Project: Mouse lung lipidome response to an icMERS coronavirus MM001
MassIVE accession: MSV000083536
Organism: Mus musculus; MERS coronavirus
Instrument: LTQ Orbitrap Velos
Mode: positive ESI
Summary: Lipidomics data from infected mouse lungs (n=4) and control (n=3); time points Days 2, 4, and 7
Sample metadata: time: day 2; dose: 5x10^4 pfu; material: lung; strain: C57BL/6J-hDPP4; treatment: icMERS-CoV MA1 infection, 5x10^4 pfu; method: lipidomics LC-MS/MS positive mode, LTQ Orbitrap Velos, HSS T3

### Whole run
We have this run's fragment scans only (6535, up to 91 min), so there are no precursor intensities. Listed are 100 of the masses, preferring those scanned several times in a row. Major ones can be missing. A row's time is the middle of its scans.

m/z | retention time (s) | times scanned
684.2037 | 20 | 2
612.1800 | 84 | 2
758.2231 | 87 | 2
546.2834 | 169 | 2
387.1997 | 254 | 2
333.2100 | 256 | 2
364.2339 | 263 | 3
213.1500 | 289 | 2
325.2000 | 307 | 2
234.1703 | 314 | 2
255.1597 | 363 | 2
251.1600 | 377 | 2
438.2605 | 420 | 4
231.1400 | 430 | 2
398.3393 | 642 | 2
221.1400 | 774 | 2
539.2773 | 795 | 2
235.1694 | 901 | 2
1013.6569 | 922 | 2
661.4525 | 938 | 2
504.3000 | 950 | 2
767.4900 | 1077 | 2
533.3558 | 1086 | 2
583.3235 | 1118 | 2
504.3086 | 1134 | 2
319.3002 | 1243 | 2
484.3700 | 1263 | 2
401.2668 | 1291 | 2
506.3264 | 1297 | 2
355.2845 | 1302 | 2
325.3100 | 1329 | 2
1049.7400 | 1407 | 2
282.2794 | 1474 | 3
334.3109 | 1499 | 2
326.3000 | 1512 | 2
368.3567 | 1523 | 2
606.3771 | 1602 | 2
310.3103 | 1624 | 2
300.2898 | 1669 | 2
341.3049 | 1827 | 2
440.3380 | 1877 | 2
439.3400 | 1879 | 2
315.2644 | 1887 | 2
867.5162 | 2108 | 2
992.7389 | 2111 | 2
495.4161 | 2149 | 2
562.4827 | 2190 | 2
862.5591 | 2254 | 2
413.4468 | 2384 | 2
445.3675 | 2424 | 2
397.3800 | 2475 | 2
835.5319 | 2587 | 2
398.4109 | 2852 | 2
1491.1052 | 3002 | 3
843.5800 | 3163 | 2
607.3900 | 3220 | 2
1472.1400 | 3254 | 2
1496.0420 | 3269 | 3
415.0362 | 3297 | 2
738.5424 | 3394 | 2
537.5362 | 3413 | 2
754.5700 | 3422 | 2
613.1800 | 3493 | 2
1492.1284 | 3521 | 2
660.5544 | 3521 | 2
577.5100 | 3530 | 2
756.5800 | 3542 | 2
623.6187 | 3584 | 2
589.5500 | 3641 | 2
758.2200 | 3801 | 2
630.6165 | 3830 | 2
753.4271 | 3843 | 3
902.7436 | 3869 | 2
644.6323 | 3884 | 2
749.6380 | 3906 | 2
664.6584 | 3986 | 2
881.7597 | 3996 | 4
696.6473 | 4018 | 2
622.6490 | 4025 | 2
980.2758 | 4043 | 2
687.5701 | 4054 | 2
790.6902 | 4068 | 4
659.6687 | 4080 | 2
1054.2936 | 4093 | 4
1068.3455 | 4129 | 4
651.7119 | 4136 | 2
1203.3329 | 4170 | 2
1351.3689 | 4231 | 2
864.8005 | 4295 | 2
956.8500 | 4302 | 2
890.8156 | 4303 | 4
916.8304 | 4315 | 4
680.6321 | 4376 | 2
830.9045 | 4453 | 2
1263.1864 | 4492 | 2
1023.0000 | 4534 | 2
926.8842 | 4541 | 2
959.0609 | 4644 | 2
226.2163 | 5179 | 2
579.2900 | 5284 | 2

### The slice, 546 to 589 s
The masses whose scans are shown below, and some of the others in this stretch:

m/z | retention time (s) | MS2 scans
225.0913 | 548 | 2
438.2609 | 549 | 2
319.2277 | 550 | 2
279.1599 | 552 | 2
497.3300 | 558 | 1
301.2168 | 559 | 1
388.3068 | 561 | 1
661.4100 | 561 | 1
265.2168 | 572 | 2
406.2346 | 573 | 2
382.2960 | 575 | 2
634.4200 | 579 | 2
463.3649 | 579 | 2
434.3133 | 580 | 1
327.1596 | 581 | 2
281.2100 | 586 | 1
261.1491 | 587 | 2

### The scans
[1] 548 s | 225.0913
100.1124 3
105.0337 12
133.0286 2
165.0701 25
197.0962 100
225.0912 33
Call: [M+H-H2O]+ of C15H14O3; best candidate, uncertain: methyl 2-hydroxy-2,2-diphenylacetate, COC(=O)C(O)(c1ccccc1)c1ccccc1. Confidence 0.69.
Assigned peaks:
- 105.0337 C7H5O+ (C8H8O lost)
- 165.0701 C13H9+ (C2H4O2 lost)
- 197.0962 C14H13O+ (CO lost)
- 225.0912 C15H13O2+ (precursor)
Candidates for C15H14O3 [M+H-H2O]+, with the chance of each:
- methyl 2-hydroxy-2,2-diphenylacetate, COC(=O)C(O)(c1ccccc1)c1ccccc1, p=69%
- something else, p=31%

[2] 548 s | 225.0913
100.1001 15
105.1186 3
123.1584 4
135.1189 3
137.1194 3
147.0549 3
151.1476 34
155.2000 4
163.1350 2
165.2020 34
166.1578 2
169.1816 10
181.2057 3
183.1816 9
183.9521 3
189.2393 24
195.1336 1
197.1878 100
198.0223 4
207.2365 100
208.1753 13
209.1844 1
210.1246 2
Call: Ion formula C15H13O2+; adduct and structure open. This scan alone may not settle the call. Some main peaks are unassigned, so the spectrum may be mixed.

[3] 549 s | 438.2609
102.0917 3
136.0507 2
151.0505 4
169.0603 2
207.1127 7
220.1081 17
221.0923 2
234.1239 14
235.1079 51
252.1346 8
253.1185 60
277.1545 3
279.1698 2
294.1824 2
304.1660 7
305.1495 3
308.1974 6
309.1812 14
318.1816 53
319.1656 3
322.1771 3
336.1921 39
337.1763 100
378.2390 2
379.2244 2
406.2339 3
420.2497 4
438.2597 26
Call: C22H36N3O6+; most likely C22H35N3O6 as [M+H]+. No structure assigned. Confidence 0.82. Class: Carboxylic acids and derivatives.
Assigned peaks:
- 151.0505 C7H7N2O2+
- 207.1127 C11H15N2O2+
- 220.1081 C11H14N3O2+
- 234.1239 C12H16N3O2+
- 235.1079 C12H15N2O3+
- 252.1346 C12H18N3O3+ (C10H18O3 lost)
- 253.1185 C12H17N2O4+ (C10H19NO2 lost)
- 304.1660 C16H22N3O3+ (C6H14O3 lost)
- 308.1974 C16H26N3O3+ (C6H10O3 lost)
- 309.1812 C16H25N2O4+ (C6H11NO2 lost)
- 318.1816 C17H24N3O3+ (C5H12O3 lost)
- 336.1921 C17H26N3O4+ (C5H10O2 lost)
- 337.1763 C17H25N2O5+ (C5H11NO lost)
- 420.2497 C22H34N3O5+ (H2O lost)
- 438.2597 C22H36N3O6+ (precursor)

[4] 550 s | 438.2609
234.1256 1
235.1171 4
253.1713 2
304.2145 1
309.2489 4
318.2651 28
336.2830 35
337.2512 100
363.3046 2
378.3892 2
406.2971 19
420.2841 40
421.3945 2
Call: Tentative composition C22H36N3O6+. This scan alone may not settle the call.

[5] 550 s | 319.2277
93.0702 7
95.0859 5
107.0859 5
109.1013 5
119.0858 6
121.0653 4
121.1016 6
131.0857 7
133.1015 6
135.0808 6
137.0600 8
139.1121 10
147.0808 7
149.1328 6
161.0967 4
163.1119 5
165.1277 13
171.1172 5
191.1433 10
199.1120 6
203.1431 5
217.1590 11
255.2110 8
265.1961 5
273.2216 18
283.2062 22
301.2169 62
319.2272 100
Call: Ion formula C20H31O3+; adduct and structure open. Confidence 1.00.
Assigned peaks:
- 93.0702 C7H9+
- 95.0859 C7H11+
- 107.0859 C8H11+
- 109.1013 C8H13+
- 119.0858 C9H11+
- 121.0653 C8H9O+ (C12H22O2 lost)
- 121.1016 C9H13+ (C11H18O3 lost)
- 131.0857 C10H11+ (C10H20O3 lost)
- 133.1015 C10H13+ (C10H18O3 lost)
- 135.0808 C9H11O+ (C11H20O2 lost)
- 137.0600 C8H9O2+ (C12H22O lost)
- 139.1121 C9H15O+ (C11H16O2 lost)
- 147.0808 C10H11O+ (C10H20O2 lost)
- 149.1328 C11H17+ (C9H14O3 lost)
- 161.0967 C11H13O+ (C9H18O2 lost)
- 163.1119 C11H15O+ (C9H16O2 lost)
- 165.1277 C11H17O+ (C9H14O2 lost)
- 171.1172 C13H15+ (C7H16O3 lost)
- 191.1433 C13H19O+ (C7H12O2 lost)
- 203.1431 C14H19O+ (C6H12O2 lost)
- 217.1590 C15H21O+ (C5H10O2 lost)
- 255.2110 C19H27+ (CH2O2 + H2O lost)
- 265.1961 C20H25+ (3 H2O lost)
- 273.2216 C19H29O+ (CH2O2 lost)
- 283.2062 C20H27O+ (2 H2O lost)
- 301.2169 C20H29O2+ (H2O lost)
- 319.2272 C20H31O3+ (precursor)

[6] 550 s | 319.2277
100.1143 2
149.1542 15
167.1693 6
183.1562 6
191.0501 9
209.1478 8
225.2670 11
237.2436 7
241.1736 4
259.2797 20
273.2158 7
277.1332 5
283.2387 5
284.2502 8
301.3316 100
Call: Ion formula C20H31O3+; adduct and structure open. This scan alone may not settle the call. Some main peaks are unassigned, so the spectrum may be mixed.

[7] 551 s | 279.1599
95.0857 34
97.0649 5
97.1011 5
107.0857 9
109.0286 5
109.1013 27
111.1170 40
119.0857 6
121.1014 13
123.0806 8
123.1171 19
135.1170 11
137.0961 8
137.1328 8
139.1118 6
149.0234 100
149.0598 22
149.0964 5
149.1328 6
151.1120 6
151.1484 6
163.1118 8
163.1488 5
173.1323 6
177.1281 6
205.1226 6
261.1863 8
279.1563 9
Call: C16H23O4+; most likely C16H22O4 as [M+H]+. No structure assigned. Confidence 1.00. Class: Benzene and substituted derivatives.
Assigned peaks:
- 95.0857 C7H11+ (C9H12O4 lost)
- 97.0649 C6H9O+ (C10H14O3 lost)
- 97.1011 C7H13+ (C9H10O4 lost)
- 107.0857 C8H11+ (C8H12O4 lost)
- 109.0286 C6H5O2+ (C10H18O2 lost)
- 109.1013 C8H13+ (C8H10O4 lost)
- 111.1170 C8H15+ (C8H8O4 lost)
- 119.0857 C9H11+ (C7H12O4 lost)
- 121.1014 C9H13+ (C7H10O4 lost)
- 123.0806 C8H11O+ (C8H12O3 lost)
- 123.1171 C9H15+ (C7H8O4 lost)
- 135.1170 C10H15+ (C6H8O4 lost)
- 137.0961 C9H13O+ (C7H10O3 lost)
- 137.1328 C10H17+ (C6H6O4 lost)
- 139.1118 C9H15O+ (C7H8O3 lost)
- 149.0234 C8H5O3+ (C8H18O lost)
- 149.0598 C9H9O2+ (C7H14O2 lost)
- 149.0964 C10H13O+ (C6H10O3 lost)
- 149.1328 C11H17+ (C5H6O4 lost)
- 151.1120 C10H15O+ (C6H8O3 lost)
- 151.1484 C11H19+ (C5H4O4 lost)
- 163.1118 C11H15O+ (C5H8O3 lost)
- 163.1488 C12H19+ (C4H4O4 lost)
- 173.1323 C13H17+ (C3H6O4 lost)
- 177.1281 C12H17O+ (C4H6O3 lost)
- 205.1226 C13H17O2+ (C3H6O2 lost)
- 279.1563 C16H23O4+ (precursor)
Candidates for C16H22O4 [M+H]+, with the chance of each:
- Dibutyl phthalate, CCCCOC(=O)c1ccccc1C(=O)OCCCC, p=20%
- Diisobutyl phthalate, CC(C)COC(=O)c1ccccc1C(=O)OCC(C)C, p=8%
- Octyl hydrogen phthalate, CCCCCCCCOC(=O)c1ccccc1C(=O)O, p=7%
- MEHP, CCCCC(CC)COC(=O)c1ccccc1C(=O)O, p=5%
- something else, p=60%

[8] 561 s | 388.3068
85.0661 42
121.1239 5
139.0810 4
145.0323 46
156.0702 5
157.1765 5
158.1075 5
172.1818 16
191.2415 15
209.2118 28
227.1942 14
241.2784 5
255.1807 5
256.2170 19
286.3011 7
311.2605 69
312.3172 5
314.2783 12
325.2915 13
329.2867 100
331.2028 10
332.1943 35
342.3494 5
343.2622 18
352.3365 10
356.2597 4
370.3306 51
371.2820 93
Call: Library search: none. No formula scored well. Precursor loses NH3 to 371.2820. By mass alone: 172.1818 C9H22N3+, 85.0661 C5H9O+.

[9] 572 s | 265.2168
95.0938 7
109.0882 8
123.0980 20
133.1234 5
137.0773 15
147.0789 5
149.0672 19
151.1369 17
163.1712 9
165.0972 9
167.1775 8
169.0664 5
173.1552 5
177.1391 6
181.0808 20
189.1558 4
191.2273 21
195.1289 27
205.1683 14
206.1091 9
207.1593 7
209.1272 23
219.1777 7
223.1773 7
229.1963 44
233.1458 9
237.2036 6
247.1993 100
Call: Ion formula C17H29O2+; adduct and structure open. This scan alone may not settle the call. Some main peaks are unassigned, so the spectrum may be mixed.

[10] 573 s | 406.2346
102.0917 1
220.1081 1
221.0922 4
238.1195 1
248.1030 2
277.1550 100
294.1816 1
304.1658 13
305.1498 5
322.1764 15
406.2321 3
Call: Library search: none. Formula candidates: C19H37NO6P+ 0.28.

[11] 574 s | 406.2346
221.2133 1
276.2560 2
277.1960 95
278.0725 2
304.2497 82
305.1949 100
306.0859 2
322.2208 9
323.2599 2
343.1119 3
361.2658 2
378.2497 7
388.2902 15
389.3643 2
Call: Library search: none. Formula candidates: C19H37NO6P+ 0.21.

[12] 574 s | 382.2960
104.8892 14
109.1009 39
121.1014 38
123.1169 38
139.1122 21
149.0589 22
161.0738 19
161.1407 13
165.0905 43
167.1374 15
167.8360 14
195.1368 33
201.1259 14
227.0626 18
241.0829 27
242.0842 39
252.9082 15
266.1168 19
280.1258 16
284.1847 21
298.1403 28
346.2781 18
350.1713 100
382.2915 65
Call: Tentative composition C22H40NO4+. This scan alone may not settle the call.

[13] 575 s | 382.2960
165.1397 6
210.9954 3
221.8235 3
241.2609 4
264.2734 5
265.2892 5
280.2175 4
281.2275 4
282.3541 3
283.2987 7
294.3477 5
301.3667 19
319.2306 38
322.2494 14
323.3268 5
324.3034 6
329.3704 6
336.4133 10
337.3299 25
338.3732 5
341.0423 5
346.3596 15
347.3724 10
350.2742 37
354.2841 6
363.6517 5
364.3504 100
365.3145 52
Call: Tentative composition C22H40NO4+. This scan alone may not settle the call. Some main peaks are unassigned, so the spectrum may be mixed.

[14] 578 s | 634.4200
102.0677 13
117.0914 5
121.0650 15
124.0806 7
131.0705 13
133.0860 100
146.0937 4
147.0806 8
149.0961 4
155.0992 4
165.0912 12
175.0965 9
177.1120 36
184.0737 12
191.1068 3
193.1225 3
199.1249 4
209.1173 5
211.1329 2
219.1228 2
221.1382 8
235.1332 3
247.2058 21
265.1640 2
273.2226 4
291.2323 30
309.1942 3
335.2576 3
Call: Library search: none. Formula candidates: C36H61NO6P+ 0.16.

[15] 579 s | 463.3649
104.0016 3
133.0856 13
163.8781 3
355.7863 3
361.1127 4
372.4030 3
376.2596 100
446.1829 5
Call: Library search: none. Formula candidates: C26H47N4O3+ 0.10.

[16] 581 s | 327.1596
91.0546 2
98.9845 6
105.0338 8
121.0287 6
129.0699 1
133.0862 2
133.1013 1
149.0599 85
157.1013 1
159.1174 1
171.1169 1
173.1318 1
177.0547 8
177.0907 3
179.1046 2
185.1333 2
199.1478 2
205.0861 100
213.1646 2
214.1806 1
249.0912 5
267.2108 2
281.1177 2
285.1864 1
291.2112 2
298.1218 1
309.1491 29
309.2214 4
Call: Ion formula C20H23O4+; adduct and structure open. Confidence 1.00. Class: Organooxygen compounds.
Assigned peaks:
- 105.0338 C7H5O+
- 121.0287 C7H5O2+
- 149.0599 C9H9O2+ (C11H14O2 lost)
- 177.0547 C10H9O3+ (C10H14O lost)
- 205.0861 C12H13O3+ (C8H10O lost)
- 249.0912 C17H13O2+
- 309.1491 C20H21O3+ (H2O lost)

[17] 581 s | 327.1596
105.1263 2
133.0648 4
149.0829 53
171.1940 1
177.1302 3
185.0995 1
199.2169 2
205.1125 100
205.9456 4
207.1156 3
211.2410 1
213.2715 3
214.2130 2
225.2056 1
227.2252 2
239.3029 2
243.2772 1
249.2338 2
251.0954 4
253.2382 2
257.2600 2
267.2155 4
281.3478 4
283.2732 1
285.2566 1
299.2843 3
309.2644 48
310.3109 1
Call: Ion formula C20H23O4+; adduct and structure open. This scan alone may not settle the call. Some main peaks are unassigned, so the spectrum may be mixed.

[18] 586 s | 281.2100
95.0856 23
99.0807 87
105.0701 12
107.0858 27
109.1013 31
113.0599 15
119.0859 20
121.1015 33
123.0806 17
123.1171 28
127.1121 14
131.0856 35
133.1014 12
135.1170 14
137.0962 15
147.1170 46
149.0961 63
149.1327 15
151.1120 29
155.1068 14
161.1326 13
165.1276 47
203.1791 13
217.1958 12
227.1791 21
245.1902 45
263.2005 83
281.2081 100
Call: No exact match. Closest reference: FA 18:2;O ([M+H]+ 297.2424), shifted by -16.0313 (-CH4). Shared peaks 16, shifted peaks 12. That gives C17H28O3 ([M+H]+). The link is tentative.
Assigned peaks:
- 95.0856 C7H11+ (C10H18O3 lost)
- 99.0807 C6H11O+ (C11H18O2 lost)
- 105.0701 C8H9+ (C9H20O3 lost)
- 107.0858 C8H11+ (C9H18O3 lost)
- 109.1013 C8H13+ (C9H16O3 lost)
- 119.0859 C9H11+ (C8H18O3 lost)
- 121.1015 C9H13+ (C8H16O3 lost)
- 123.0806 C8H11O+ (C9H18O2 lost)
- 123.1171 C9H15+ (C8H14O3 lost)
- 127.1121 C8H15O+ (C9H14O2 lost)
- 131.0856 C10H11+
- 133.1014 C10H13+ (C7H16O3 lost)
- 135.1170 C10H15+ (C7H14O3 lost)
- 137.0962 C9H13O+ (C8H16O2 lost)
- 147.1170 C11H15+ (C6H14O3 lost)
- 149.0961 C10H13O+ (C7H16O2 lost)
- 149.1327 C11H17+ (C6H12O3 lost)
- 151.1120 C10H15O+ (C7H14O2 lost)
- 161.1326 C12H17+ (C5H12O3 lost)
- 165.1276 C11H17O+ (C6H12O2 lost)
- 217.1958 C16H25+ (CH2O2 + H2O lost)
- 227.1791 C17H23+ (3 H2O lost)
- 245.1902 C17H25O+ (2 H2O lost)
- 263.2005 C17H27O2+ (H2O lost)
- 281.2081 C17H29O3+ (precursor)

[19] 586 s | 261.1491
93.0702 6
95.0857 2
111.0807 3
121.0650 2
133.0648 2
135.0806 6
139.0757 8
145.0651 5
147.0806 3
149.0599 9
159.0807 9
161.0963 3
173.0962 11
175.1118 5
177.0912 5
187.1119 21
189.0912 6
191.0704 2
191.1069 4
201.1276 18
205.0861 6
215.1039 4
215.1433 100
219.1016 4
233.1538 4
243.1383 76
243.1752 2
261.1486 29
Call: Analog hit: parthenolide | C=C1C(=O)OC2C1CCC(C)=CCCC1(C)OC21 | [M+H-H2O]+ | delta +30.0106 | +CH2O. (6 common, 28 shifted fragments) Ion formula C16H21O3+. Treat the relationship as a lead only.
Assigned peaks:
- 93.0702 C7H9+ (C9H12O3 lost)
- 95.0857 C7H11+ (C9H10O3 lost)
- 111.0807 C7H11O+ (C9H10O2 lost)
- 121.0650 C8H9O+ (C8H12O2 lost)
- 133.0648 C9H9O+ (C7H12O2 lost)
- 135.0806 C9H11O+ (C7H10O2 lost)
- 147.0806 C10H11O+ (C6H10O2 lost)
- 149.0599 C9H9O2+ (C7H12O lost)
- 159.0807 C11H11O+ (C5H10O2 lost)
- 161.0963 C11H13O+ (C5H8O2 lost)
- 173.0962 C12H13O+ (C4H8O2 lost)
- 175.1118 C12H15O+ (C4H6O2 lost)
- 177.0912 C11H13O2+ (C5H8O lost)
- 187.1119 C13H15O+ (C3H6O2 lost)
- 189.0912 C12H13O2+ (C4H8O lost)
- 191.0704 C11H11O3+ (C5H10 lost)
- 191.1069 C12H15O2+ (C4H6O lost)
- 201.1276 C14H17O+ (C2H4O2 lost)
- 205.0861 C12H13O3+ (C4H8 lost)
- 215.1433 C15H19O+ (CH2O2 lost)
- 219.1016 C13H15O3+ (C3H6 lost)
- 233.1538 C15H21O2+ (CO lost)
- 243.1383 C16H19O2+ (H2O lost)
- 261.1486 C16H21O3+ (precursor)

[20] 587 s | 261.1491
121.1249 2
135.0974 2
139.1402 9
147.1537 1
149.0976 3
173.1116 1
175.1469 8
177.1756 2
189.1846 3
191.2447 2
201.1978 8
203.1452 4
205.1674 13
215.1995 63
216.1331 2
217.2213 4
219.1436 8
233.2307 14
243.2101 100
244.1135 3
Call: Ion formula C16H21O3+; adduct and structure open. This scan alone may not settle the call. Some main peaks are unassigned, so the spectrum may be mixed.

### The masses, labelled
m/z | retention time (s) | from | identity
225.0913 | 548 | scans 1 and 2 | tentatively methyl 2-hydroxy-2,2-diphenylacetate, C15H14O3 [M+H-H2O]+
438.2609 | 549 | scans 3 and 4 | probably C22H35N3O6 [M+H]+
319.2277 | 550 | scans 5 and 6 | C20H31O3+
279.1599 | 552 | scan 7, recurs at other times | probably C16H22O4 [M+H]+ (perhaps background, or a peak's tail)
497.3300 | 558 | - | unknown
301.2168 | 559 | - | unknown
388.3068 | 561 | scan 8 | unknown
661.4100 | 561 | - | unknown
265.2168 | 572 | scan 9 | probably C17H29O2+ (the spectrum may be mixed)
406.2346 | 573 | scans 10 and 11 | unknown
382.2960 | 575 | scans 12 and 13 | tentatively C22H40NO4+
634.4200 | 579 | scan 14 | unknown
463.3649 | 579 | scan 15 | unknown
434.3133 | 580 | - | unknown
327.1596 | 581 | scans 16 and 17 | C20H23O4+
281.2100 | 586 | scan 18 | probably C17H28O3 [M+H]+
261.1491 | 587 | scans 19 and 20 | C16H21O3+